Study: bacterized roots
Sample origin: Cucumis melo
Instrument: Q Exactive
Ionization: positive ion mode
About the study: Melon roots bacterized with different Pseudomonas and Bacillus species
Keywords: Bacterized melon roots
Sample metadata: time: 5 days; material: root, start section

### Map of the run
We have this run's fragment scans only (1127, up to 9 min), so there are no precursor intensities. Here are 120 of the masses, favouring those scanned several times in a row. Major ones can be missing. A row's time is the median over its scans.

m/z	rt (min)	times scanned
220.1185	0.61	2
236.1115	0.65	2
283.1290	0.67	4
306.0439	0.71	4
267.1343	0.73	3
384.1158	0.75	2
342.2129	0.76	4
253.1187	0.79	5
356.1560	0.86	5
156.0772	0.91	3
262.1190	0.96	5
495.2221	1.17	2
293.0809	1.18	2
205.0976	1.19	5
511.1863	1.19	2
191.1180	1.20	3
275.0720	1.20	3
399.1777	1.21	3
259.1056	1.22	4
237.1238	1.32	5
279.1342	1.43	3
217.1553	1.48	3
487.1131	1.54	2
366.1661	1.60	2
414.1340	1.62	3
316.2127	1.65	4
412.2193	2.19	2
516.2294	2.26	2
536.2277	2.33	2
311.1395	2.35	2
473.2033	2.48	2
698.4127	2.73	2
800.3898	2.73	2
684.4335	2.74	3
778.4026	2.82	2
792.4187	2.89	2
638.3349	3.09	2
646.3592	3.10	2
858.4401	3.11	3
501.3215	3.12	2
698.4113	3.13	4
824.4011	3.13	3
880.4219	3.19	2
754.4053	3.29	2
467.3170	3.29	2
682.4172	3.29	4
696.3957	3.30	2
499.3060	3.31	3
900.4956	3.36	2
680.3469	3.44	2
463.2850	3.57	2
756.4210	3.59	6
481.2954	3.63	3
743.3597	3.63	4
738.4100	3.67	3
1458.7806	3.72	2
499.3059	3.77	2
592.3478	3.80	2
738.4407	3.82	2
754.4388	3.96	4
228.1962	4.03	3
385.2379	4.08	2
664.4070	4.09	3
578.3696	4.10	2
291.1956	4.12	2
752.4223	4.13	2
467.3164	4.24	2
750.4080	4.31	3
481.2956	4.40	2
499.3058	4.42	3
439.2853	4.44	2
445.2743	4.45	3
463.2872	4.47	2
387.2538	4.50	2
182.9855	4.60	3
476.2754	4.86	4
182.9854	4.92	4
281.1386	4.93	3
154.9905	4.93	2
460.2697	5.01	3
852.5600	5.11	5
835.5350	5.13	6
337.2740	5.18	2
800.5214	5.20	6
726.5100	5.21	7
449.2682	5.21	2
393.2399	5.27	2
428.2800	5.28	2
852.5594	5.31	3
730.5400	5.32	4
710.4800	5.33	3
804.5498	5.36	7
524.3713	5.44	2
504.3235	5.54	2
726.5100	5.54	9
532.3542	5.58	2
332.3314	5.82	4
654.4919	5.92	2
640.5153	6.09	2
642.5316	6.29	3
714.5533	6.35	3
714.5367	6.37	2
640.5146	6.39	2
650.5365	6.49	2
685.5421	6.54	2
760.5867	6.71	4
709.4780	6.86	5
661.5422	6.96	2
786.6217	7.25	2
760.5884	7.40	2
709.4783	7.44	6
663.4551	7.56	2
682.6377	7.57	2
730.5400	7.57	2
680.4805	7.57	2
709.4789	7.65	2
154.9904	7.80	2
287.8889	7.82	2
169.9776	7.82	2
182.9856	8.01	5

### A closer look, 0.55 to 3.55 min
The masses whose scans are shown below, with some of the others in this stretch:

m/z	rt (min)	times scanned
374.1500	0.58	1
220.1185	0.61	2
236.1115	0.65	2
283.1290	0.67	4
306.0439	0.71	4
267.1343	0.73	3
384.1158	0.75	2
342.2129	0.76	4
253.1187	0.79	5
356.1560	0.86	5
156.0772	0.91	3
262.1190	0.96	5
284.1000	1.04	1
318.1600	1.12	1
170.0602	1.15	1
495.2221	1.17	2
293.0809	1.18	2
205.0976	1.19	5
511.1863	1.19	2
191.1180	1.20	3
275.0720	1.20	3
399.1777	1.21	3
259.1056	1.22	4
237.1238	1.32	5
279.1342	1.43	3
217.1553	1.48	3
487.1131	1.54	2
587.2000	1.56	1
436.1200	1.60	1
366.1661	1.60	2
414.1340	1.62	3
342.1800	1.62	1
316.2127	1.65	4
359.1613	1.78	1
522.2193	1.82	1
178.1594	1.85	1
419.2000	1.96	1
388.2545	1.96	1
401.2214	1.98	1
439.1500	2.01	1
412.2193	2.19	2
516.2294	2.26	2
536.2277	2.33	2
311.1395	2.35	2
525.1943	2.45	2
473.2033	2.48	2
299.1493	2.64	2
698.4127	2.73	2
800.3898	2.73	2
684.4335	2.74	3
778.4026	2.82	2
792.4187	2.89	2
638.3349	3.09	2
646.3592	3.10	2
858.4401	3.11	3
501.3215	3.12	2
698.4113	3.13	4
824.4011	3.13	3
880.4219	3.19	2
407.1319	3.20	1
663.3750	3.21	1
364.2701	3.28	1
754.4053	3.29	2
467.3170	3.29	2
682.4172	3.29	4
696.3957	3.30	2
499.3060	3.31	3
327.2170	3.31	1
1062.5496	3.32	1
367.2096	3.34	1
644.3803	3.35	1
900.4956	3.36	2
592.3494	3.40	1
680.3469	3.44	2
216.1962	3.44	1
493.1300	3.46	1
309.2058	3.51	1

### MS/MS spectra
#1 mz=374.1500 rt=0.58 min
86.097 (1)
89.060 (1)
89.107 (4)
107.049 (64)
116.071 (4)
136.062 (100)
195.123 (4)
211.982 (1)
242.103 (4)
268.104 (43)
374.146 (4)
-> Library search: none. Tentative formulas, best first: C14H24N5O5S+, score 0.34. Small ions: 136.062 C5H6N5+, 107.049 C7H7O+. Commonly read as 136.062 (protonated adenine), though other structures fit.

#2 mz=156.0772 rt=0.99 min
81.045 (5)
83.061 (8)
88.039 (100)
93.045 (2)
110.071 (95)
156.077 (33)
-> Likely 3-(1-Pyrazolyl)-alanine, NC(Cn1cccn1)C(=O)O (C6H9N3O2, [M+H]+). (p = 0.80).
Assigned peaks:
156.077 C6H10N3O2+ (precursor)
110.071 C5H8N3+ (CH2O2 lost)
88.039 C3H6NO2+ (C3H4N2 lost)
83.061 C4H7N2+ (C2H3NO2 lost)
81.045 C4H5N2+ (C2H5NO2 lost)
Chance of each structure for C6H9N3O2 [M+H]+:
3-(1-Pyrazolyl)-alanine, NC(Cn1cccn1)C(=O)O, p=80%
other, p=20%

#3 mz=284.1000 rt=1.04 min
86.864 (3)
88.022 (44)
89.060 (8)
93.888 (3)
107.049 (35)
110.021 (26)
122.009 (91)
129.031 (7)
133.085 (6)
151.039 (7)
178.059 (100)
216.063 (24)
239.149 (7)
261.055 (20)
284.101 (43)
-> Tentative composition C13H15N3NaO3+. (p = 0.57).
Assigned peaks:
284.101 C13H15N3NaO3+ (precursor)
216.063 C10H11NNaO3+ (C3H4N2 lost)
178.059 C6H9N3NaO2+
151.039 C8H7O3+
129.031 C7H6NaO+
110.021 C3H5NNaO2+
107.049 C7H7O+

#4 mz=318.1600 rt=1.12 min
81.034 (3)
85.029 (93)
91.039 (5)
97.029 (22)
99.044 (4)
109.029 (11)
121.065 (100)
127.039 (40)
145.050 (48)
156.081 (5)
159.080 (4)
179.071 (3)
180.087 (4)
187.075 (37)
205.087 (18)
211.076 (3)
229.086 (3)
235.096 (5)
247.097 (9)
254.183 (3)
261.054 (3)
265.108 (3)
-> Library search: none. No confident formula. Small ions: 121.065 C8H9O+, 109.029 C6H5O2+, 97.029 C5H5O2+, 91.039 C3H7O3+, 85.029 C4H5O2+.

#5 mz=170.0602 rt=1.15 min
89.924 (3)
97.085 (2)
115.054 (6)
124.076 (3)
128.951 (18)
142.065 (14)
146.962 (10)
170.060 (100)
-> [M+H-H2O]+ of C11H9NO2; best candidate, uncertain: Indoleacrylic acid, O=C(O)C=Cc1c[nH]c2ccccc12.

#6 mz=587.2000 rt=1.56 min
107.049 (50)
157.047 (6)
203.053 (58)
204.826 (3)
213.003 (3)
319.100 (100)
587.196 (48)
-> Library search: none. Tentative formulas, best first: C30H32N2NaO9+, score 0.19. Small ions: 107.049 C7H7O+.

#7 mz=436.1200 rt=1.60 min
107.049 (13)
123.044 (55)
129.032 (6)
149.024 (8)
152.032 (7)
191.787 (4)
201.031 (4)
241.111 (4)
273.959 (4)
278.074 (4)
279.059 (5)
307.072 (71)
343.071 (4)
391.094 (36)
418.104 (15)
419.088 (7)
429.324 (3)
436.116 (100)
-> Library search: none. No confident formula. Small ions: 123.044 C7H7O2+, 107.049 C7H7O+.

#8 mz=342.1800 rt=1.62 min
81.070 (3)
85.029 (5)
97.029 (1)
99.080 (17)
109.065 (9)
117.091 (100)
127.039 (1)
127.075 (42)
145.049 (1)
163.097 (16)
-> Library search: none. No confident formula. Small ions: 127.075 C7H11O2+, 117.091 C6H13O2+, 109.065 C7H9O+, 99.080 C6H11O+.

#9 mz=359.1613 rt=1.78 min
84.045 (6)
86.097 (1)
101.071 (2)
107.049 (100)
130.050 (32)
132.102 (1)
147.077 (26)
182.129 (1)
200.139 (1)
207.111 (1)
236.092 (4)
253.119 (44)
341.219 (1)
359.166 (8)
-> Ion C19H23N2O5+, likely [M+H]+ of C19H22N2O5; structure open. (p = 0.76). Class: Carboxylic acids and derivatives.
Assigned peaks:
253.119 C12H17N2O4+
236.092 C12H14NO4+
147.077 C5H11N2O3+
130.050 C5H8NO3+
107.049 C7H7O+
84.045 C4H6NO+

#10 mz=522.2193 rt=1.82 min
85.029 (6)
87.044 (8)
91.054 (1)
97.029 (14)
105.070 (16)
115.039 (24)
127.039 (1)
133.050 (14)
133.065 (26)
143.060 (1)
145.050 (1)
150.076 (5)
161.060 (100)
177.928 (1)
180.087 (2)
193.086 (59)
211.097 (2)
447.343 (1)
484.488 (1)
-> Ion C22H36NO13+, likely [M+NH4]+ of C22H32O13; structure open. (p = 1.00). Class: Organooxygen compounds.
Assigned peaks:
193.086 C11H13O3+
161.060 C10H9O2+
150.076 C5H12NO4+
133.065 C9H9O+
133.050 C5H9O4+
115.039 C5H7O3+
105.070 C8H9+
97.029 C5H5O2+
87.044 C4H7O2+
85.029 C4H5O2+
Chance of each structure for C22H32O13 [M+NH4]+:
Tinosinen, COc1cc(C=CCO)cc(OC)c1OC1OC(CO)C(O)C(OC2OCC(O)(CO)C2O)C1O, p=28%
COc1cc(C=CCO)cc(OC)c1OC1OC(CO)C(O)C(O)C1OC1OCC(O)(CO)C1O, p=19%
COc1cc(C=CCO)cc(OC2OC(CO)C(O)C(O)C2OC2OCC(O)(CO)C2O)c1OC, p=5%
COc1cc(C=CCO)cc(OC)c1OC1OCC(O)(COC2OC(CO)C(O)C(O)C2O)C1O, p=5%
COc1cc(C=CCO)cc(OC)c1OC1OC(COC2OCC(O)(CO)C2O)C(O)C(O)C1O, p=5%
other, p=38%

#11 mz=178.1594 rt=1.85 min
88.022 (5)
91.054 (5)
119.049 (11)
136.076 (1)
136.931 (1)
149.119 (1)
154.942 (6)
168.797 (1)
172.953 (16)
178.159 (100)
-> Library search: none. No confident formula. Small ions: 91.054 C7H7+. Commonly read as 91.054 (benzyl or tropylium), though other structures fit.

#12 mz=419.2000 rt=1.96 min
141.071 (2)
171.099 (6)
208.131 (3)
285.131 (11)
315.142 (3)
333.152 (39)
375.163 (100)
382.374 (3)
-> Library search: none. Tentative formulas, best first: C16H32N2NaO9+, score 0.08.

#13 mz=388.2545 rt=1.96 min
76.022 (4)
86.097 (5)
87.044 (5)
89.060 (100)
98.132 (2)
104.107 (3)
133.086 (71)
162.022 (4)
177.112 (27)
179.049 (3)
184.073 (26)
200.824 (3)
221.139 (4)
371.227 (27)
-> Likely Octaethylene glycol, OCCOCCOCCOCCOCCOCCOCCOCCO (C16H34O9, [M+NH4]+). (p = 0.89). Class: Organooxygen compounds.
Assigned peaks:
371.227 C16H35O9+ (NH3 lost)
177.112 C8H17O4+
133.086 C6H13O3+
89.060 C4H9O2+
87.044 C4H7O2+
Chance of each structure for C16H34O9 [M+NH4]+:
Octaethylene glycol, OCCOCCOCCOCCOCCOCCOCCOCCO, p=89%
other, p=11%

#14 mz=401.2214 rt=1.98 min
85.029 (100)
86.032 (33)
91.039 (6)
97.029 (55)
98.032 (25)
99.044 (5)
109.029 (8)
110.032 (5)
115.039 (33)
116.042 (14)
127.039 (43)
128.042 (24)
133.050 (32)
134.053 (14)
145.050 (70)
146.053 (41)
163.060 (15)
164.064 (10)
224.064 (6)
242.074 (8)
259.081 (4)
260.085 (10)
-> Ion C16H34NO10+, likely [M+NH4]+ of C16H30O10; structure open. The selected precursor is its M+1 isotope peak. (p = 0.70)

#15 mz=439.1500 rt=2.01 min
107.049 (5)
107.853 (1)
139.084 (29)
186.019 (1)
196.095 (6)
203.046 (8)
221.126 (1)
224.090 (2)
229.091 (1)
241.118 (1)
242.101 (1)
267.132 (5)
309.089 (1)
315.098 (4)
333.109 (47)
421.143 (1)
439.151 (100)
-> Ion C18H28N2NaO7S+, likely [M+Na]+ of C18H28N2O7S; structure open. (p = 0.87).
Assigned peaks:
439.151 C18H28N2NaO7S+ (precursor)
333.109 C11H22N2NaO6S+
315.098 C11H20N2NaO5S+
267.132 C11H20N2NaO4+
196.095 C8H15NNaO3+
139.084 C5H12N2NaO+
107.049 C7H7O+
Chance of each structure for C18H28N2O7S [M+Na]+:
CC(C)(CO)C(O)C(=O)NCCC(=O)NCCS(=O)(=O)Cc1ccc(O)cc1 (in silico), p=21%
other, p=79%

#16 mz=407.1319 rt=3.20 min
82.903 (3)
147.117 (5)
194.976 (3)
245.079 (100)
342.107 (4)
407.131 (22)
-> Ion C18H24NaO9+, likely [M+Na]+ of C18H24O9; structure open. (p = 0.95).
Assigned peaks:
407.131 C18H24NaO9+ (precursor)
245.079 C12H14NaO4+
147.117 C11H15+

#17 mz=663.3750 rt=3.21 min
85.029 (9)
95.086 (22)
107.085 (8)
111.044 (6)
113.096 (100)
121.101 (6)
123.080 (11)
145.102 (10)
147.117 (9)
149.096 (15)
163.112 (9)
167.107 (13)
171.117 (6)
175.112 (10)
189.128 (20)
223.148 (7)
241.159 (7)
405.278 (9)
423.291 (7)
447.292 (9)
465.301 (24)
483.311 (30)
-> The ion is C36H55O11+. (p = 0.99). Class: Steroids and steroid derivatives.
Assigned peaks:
483.311 C30H43O5+
465.301 C30H41O4+
423.291 C28H39O3+
405.278 C28H37O2+
241.159 C17H21O+
223.148 C17H19+
189.128 C13H17O+
175.112 C12H15O+
171.117 C13H15+
167.107 C10H15O2+
163.112 C11H15O+
149.096 C10H13O+
147.117 C11H15+
145.102 C11H13+
123.080 C8H11O+
121.101 C9H13+
113.096 C7H13O+
111.044 C6H7O2+
107.085 C8H11+
95.086 C7H11+
85.029 C4H5O2+

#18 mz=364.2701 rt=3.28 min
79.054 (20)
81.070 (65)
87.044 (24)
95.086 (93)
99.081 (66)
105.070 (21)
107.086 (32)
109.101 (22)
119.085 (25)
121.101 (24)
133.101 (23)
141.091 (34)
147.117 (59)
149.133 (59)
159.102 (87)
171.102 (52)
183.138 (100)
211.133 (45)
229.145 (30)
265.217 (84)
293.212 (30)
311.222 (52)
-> Ion C18H38NO6+, likely [M+NH4]+ of C18H34O6; structure open. (p = 0.98).
Assigned peaks:
311.222 C18H31O4+ (2 H2O + NH3 lost)
293.212 C18H29O3+
265.217 C17H29O2+
183.138 C11H19O2+
171.102 C9H15O3+
159.102 C8H15O3+
149.133 C11H17+
147.117 C11H15+
141.091 C8H13O2+
133.101 C10H13+
121.101 C9H13+
119.085 C9H11+
109.101 C8H13+
107.086 C8H11+
105.070 C8H9+
99.081 C6H11O+
95.086 C7H11+
87.044 C4H7O2+
81.070 C6H9+
79.054 C6H7+

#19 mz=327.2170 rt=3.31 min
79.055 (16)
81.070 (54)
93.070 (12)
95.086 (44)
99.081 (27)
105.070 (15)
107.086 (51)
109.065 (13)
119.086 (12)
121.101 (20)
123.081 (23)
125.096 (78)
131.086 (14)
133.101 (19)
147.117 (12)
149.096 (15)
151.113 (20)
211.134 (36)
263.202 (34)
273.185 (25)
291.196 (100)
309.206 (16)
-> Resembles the [M+H-H2O]+ spectrum of FA 18:2;O3 (m/z 311.2217); the precursor differs by +O. Ion formula C18H31O5+. Suggests an extra oxygen (hydroxylated or oxidized form). The scaffold is a hypothesis.
Assigned peaks:
309.206 C18H29O4+ (H2O lost)
291.196 C18H27O3+ (2 H2O lost)
273.185 C18H25O2+ (3 H2O lost)
211.134 C12H19O3+
151.113 C10H15O+
149.096 C10H13O+
147.117 C11H15+
133.101 C10H13+
131.086 C10H11+
125.096 C8H13O+
123.081 C8H11O+
121.101 C9H13+
119.086 C9H11+
109.065 C7H9O+
107.086 C8H11+
105.070 C8H9+
99.081 C6H11O+
95.086 C7H11+
93.070 C7H9+
81.070 C6H9+
79.055 C6H7+

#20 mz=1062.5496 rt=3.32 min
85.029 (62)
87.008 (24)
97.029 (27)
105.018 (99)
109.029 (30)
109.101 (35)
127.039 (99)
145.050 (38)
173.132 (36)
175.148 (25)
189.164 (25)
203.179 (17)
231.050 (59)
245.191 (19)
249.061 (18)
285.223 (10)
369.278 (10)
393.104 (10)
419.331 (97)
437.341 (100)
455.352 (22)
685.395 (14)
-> Ion C51H84NO22+, likely [M+NH4]+ of C51H80O22; structure open. (p = 0.97). Class: Prenol lipids.
Assigned peaks:
685.395 C39H57O10+
455.352 C30H47O3+
437.341 C30H45O2+
419.331 C30H43O+
393.104 C15H21O12+
369.278 C25H37O2+
249.061 C9H13O8+
245.191 C17H25O+
231.050 C9H11O7+
203.179 C15H23+
189.164 C14H21+
175.148 C13H19+
173.132 C13H17+
145.050 C6H9O4+
127.039 C6H7O3+
109.101 C8H13+
109.029 C6H5O2+
105.018 C3H5O4+
97.029 C5H5O2+
87.008 C3H3O3+
85.029 C4H5O2+

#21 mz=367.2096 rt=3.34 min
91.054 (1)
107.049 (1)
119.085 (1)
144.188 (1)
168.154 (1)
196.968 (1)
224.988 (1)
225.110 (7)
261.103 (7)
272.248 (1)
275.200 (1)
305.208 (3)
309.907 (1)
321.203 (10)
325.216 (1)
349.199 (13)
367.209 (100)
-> Ion C18H32NaO6+, likely [M+Na]+ of C18H32O6; structure open. (p = 0.94).
Assigned peaks:
367.209 C18H32NaO6+ (precursor)
349.199 C18H30NaO5+ (H2O lost)
321.203 C17H30NaO4+ (CH2O2 lost)
305.208 C17H30NaO3+ (CH2O3 lost)
275.200 C18H27O2+
225.110 C10H18NaO4+
119.085 C9H11+
107.049 C7H7O+
91.054 C7H7+

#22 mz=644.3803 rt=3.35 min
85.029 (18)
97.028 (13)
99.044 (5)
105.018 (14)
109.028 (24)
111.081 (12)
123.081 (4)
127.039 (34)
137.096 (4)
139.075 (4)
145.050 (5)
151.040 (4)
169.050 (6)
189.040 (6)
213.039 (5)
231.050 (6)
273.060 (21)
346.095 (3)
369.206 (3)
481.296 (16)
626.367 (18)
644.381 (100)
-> Level 4: C36H54NO9+.
Assigned peaks:
644.381 C36H54NO9+ (precursor)
626.367 C36H52NO8+ (H2O lost)
481.296 C30H41O5+
369.206 C23H29O4+
273.060 C11H13O8+
231.050 C9H11O7+
213.039 C9H9O6+
189.040 C7H9O6+
169.050 C8H9O4+
151.040 C8H7O3+
145.050 C6H9O4+
139.075 C8H11O2+
137.096 C9H13O+
127.039 C6H7O3+
123.081 C8H11O+
111.081 C7H11O+
109.028 C6H5O2+
105.018 C3H5O4+
99.044 C5H7O2+
97.028 C5H5O2+
85.029 C4H5O2+

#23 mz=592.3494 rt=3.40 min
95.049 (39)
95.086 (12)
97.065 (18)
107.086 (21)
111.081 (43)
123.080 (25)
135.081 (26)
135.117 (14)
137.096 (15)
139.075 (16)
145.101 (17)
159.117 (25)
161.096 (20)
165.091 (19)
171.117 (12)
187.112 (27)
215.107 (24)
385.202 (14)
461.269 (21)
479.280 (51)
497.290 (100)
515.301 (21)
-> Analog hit: Cucurbitacin q1 | CC(=O)OC(C)(C)C=CC(=O)C(C)(O)C1C(O)CC2(C)C3CC=C4C(CC(O)C(O)C4(C)C)C3(C)C(=O)CC12C | [M+NH4]+ | delta +13.9793 | +O -H2. So [M+NH4]+ of C32H46O9. The scaffold is a hypothesis.
Assigned peaks:
515.301 C30H43O7+ (C2H7NO2 lost)
497.290 C30H41O6+
479.280 C30H39O5+
461.269 C30H37O4+
187.112 C13H15O+
171.117 C13H15+
165.091 C10H13O2+
161.096 C11H13O+
159.117 C12H15+
145.101 C11H13+
139.075 C8H11O2+
137.096 C9H13O+
135.081 C9H11O+
123.080 C8H11O+
111.081 C7H11O+
107.086 C8H11+
97.065 C6H9O+
95.086 C7H11+
95.049 C6H7O+

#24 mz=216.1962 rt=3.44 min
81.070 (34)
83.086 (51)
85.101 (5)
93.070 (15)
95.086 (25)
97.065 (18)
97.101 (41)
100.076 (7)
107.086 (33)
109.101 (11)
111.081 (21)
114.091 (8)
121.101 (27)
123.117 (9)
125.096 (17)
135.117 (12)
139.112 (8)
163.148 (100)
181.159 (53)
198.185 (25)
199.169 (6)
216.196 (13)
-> The ion is C12H26NO2+. (p = 1.00).
Assigned peaks:
216.196 C12H26NO2+ (precursor)
199.169 C12H23O2+ (NH3 lost)
198.185 C12H24NO+ (H2O lost)
181.159 C12H21O+ (H2O + NH3 lost)
163.148 C12H19+ (2 H2O + NH3 lost)
139.112 C9H15O+
135.117 C10H15+
123.117 C9H15+
121.101 C9H13+
114.091 C6H12NO+
111.081 C7H11O+
109.101 C8H13+
107.086 C8H11+
100.076 C5H10NO+
97.101 C7H13+
97.065 C6H9O+
95.086 C7H11+
93.070 C7H9+
85.101 C6H13+
83.086 C6H11+
81.070 C6H9+

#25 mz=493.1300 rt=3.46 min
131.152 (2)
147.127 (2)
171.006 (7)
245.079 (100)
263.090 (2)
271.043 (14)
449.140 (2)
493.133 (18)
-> Ion C21H26NaO12+, likely [M+Na]+ of C21H26O12; structure open. (p = 0.99).
Assigned peaks:
493.133 C21H26NaO12+ (precursor)
271.043 C9H12NaO8+
245.079 C12H14NaO4+
Chance of each structure for C21H26O12 [M+Na]+:
CCCCOC(=O)c1ccccc1C(=O)OC1OC(COC(=O)CC(=O)O)C(O)C(O)C1O (in silico), p=14%
other, p=86%

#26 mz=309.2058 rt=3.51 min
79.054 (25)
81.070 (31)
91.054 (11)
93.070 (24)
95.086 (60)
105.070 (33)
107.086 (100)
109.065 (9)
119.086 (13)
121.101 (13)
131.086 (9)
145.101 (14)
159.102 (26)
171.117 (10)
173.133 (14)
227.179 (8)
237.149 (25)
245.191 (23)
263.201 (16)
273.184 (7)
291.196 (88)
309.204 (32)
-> The ion is C18H29O4+. (p = 0.98).
Assigned peaks:
309.204 C18H29O4+ (precursor)
291.196 C18H27O3+ (H2O lost)
273.184 C18H25O2+ (2 H2O lost)
263.201 C17H27O2+ (CH2O2 lost)
245.191 C17H25O+ (CH2O2 + H2O lost)
237.149 C14H21O3+ (C4H8O lost)
227.179 C17H23+
173.133 C13H17+
159.102 C8H15O3+
145.101 C11H13+
131.086 C10H11+
121.101 C9H13+
119.086 C9H11+
109.065 C7H9O+
107.086 C8H11+
105.070 C8H9+
95.086 C7H11+
93.070 C7H9+
91.054 C7H7+
81.070 C6H9+
79.054 C6H7+

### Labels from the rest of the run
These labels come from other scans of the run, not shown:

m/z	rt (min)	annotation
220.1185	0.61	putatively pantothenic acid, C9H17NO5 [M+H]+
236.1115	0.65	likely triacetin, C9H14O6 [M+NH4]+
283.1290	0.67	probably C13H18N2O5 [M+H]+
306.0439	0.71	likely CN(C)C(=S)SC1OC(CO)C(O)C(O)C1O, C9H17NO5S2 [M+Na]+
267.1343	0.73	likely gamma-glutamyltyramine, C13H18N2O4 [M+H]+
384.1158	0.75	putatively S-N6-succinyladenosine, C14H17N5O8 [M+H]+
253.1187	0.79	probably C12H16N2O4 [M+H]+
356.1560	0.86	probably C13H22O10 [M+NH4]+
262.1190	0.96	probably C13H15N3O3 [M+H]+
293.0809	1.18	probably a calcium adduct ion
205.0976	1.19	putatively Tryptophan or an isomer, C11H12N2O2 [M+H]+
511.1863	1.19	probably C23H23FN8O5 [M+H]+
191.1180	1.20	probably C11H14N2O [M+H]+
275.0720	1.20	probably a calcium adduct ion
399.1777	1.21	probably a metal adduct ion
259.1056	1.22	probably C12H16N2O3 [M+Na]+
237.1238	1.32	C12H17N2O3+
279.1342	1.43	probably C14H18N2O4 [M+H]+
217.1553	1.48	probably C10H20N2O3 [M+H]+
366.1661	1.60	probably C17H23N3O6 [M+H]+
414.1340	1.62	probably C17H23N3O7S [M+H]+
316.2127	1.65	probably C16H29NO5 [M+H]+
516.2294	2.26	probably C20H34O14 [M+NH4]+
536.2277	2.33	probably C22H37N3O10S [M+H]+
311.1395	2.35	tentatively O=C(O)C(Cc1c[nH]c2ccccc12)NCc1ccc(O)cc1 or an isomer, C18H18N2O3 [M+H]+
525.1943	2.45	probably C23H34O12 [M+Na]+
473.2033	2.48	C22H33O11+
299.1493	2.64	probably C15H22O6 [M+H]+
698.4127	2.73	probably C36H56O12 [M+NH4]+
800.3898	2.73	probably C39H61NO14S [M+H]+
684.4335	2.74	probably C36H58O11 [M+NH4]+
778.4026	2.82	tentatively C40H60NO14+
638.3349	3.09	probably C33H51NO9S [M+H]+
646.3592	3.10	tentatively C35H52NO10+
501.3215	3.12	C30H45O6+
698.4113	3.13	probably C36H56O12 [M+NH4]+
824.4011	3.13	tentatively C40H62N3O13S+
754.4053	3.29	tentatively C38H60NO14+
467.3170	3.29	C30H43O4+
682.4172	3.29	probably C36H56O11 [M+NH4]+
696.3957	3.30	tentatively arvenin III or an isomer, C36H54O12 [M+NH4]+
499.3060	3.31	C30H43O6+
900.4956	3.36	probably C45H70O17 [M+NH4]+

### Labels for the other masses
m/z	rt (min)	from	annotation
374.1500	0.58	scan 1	unassigned
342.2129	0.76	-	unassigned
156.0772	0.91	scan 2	likely 3-(1-Pyrazolyl)-alanine, C6H9N3O2 [M+H]+
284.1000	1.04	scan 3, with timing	probably [M+Na]+ of the molecule that gives 262.1190 (C13H15N3O3)
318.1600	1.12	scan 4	unassigned
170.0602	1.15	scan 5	tentatively Indoleacrylic acid, C11H9NO2 [M+H-H2O]+
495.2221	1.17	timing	probably [2M+Na]+ of the molecule that gives 259.1056 (C12H16N2O3)
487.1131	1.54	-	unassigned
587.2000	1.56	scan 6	unassigned
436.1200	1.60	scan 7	unassigned
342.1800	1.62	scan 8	unassigned
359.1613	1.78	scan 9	probably C19H22N2O5 [M+H]+
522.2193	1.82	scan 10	probably C22H32O13 [M+NH4]+
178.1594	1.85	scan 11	unassigned
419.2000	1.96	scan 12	unassigned
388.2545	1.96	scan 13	likely Octaethylene glycol, C16H34O9 [M+NH4]+, usually a lab contaminant
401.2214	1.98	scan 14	perhaps an isotope peak of C16H34NO10+
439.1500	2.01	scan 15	probably C18H28N2O7S [M+Na]+
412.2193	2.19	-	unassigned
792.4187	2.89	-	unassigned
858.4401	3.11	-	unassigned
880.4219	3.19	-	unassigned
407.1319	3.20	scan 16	probably C18H24O9 [M+Na]+
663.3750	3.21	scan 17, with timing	probably [M+H-H2O]+ of the molecule that gives 698.4113 (C36H56O12)
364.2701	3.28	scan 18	probably C18H34O6 [M+NH4]+
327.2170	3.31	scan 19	C18H31O5+
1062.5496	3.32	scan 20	probably C51H80O22 [M+NH4]+
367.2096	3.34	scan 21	probably C18H32O6 [M+Na]+
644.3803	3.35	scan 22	C36H54NO9+
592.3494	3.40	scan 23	probably C32H46O9 [M+NH4]+
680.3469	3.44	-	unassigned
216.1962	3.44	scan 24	C12H26NO2+
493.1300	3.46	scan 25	probably C21H26O12 [M+Na]+
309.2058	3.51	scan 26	C18H29O4+

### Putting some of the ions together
- At 0.96 min, 2 masses probably come from one molecule, C13H15N3O3: 262.1190 [M+H]+ and 284.1000 [M+Na]+.
- At 1.22 min, 2 masses probably come from one molecule, C12H16N2O3: 259.1056 [M+Na]+ and 495.2221 [2M+Na]+.
- At 3.13 min, 2 masses probably come from one molecule, C36H56O12: 698.4113 [M+NH4]+ and 663.3750 [M+H-H2O]+.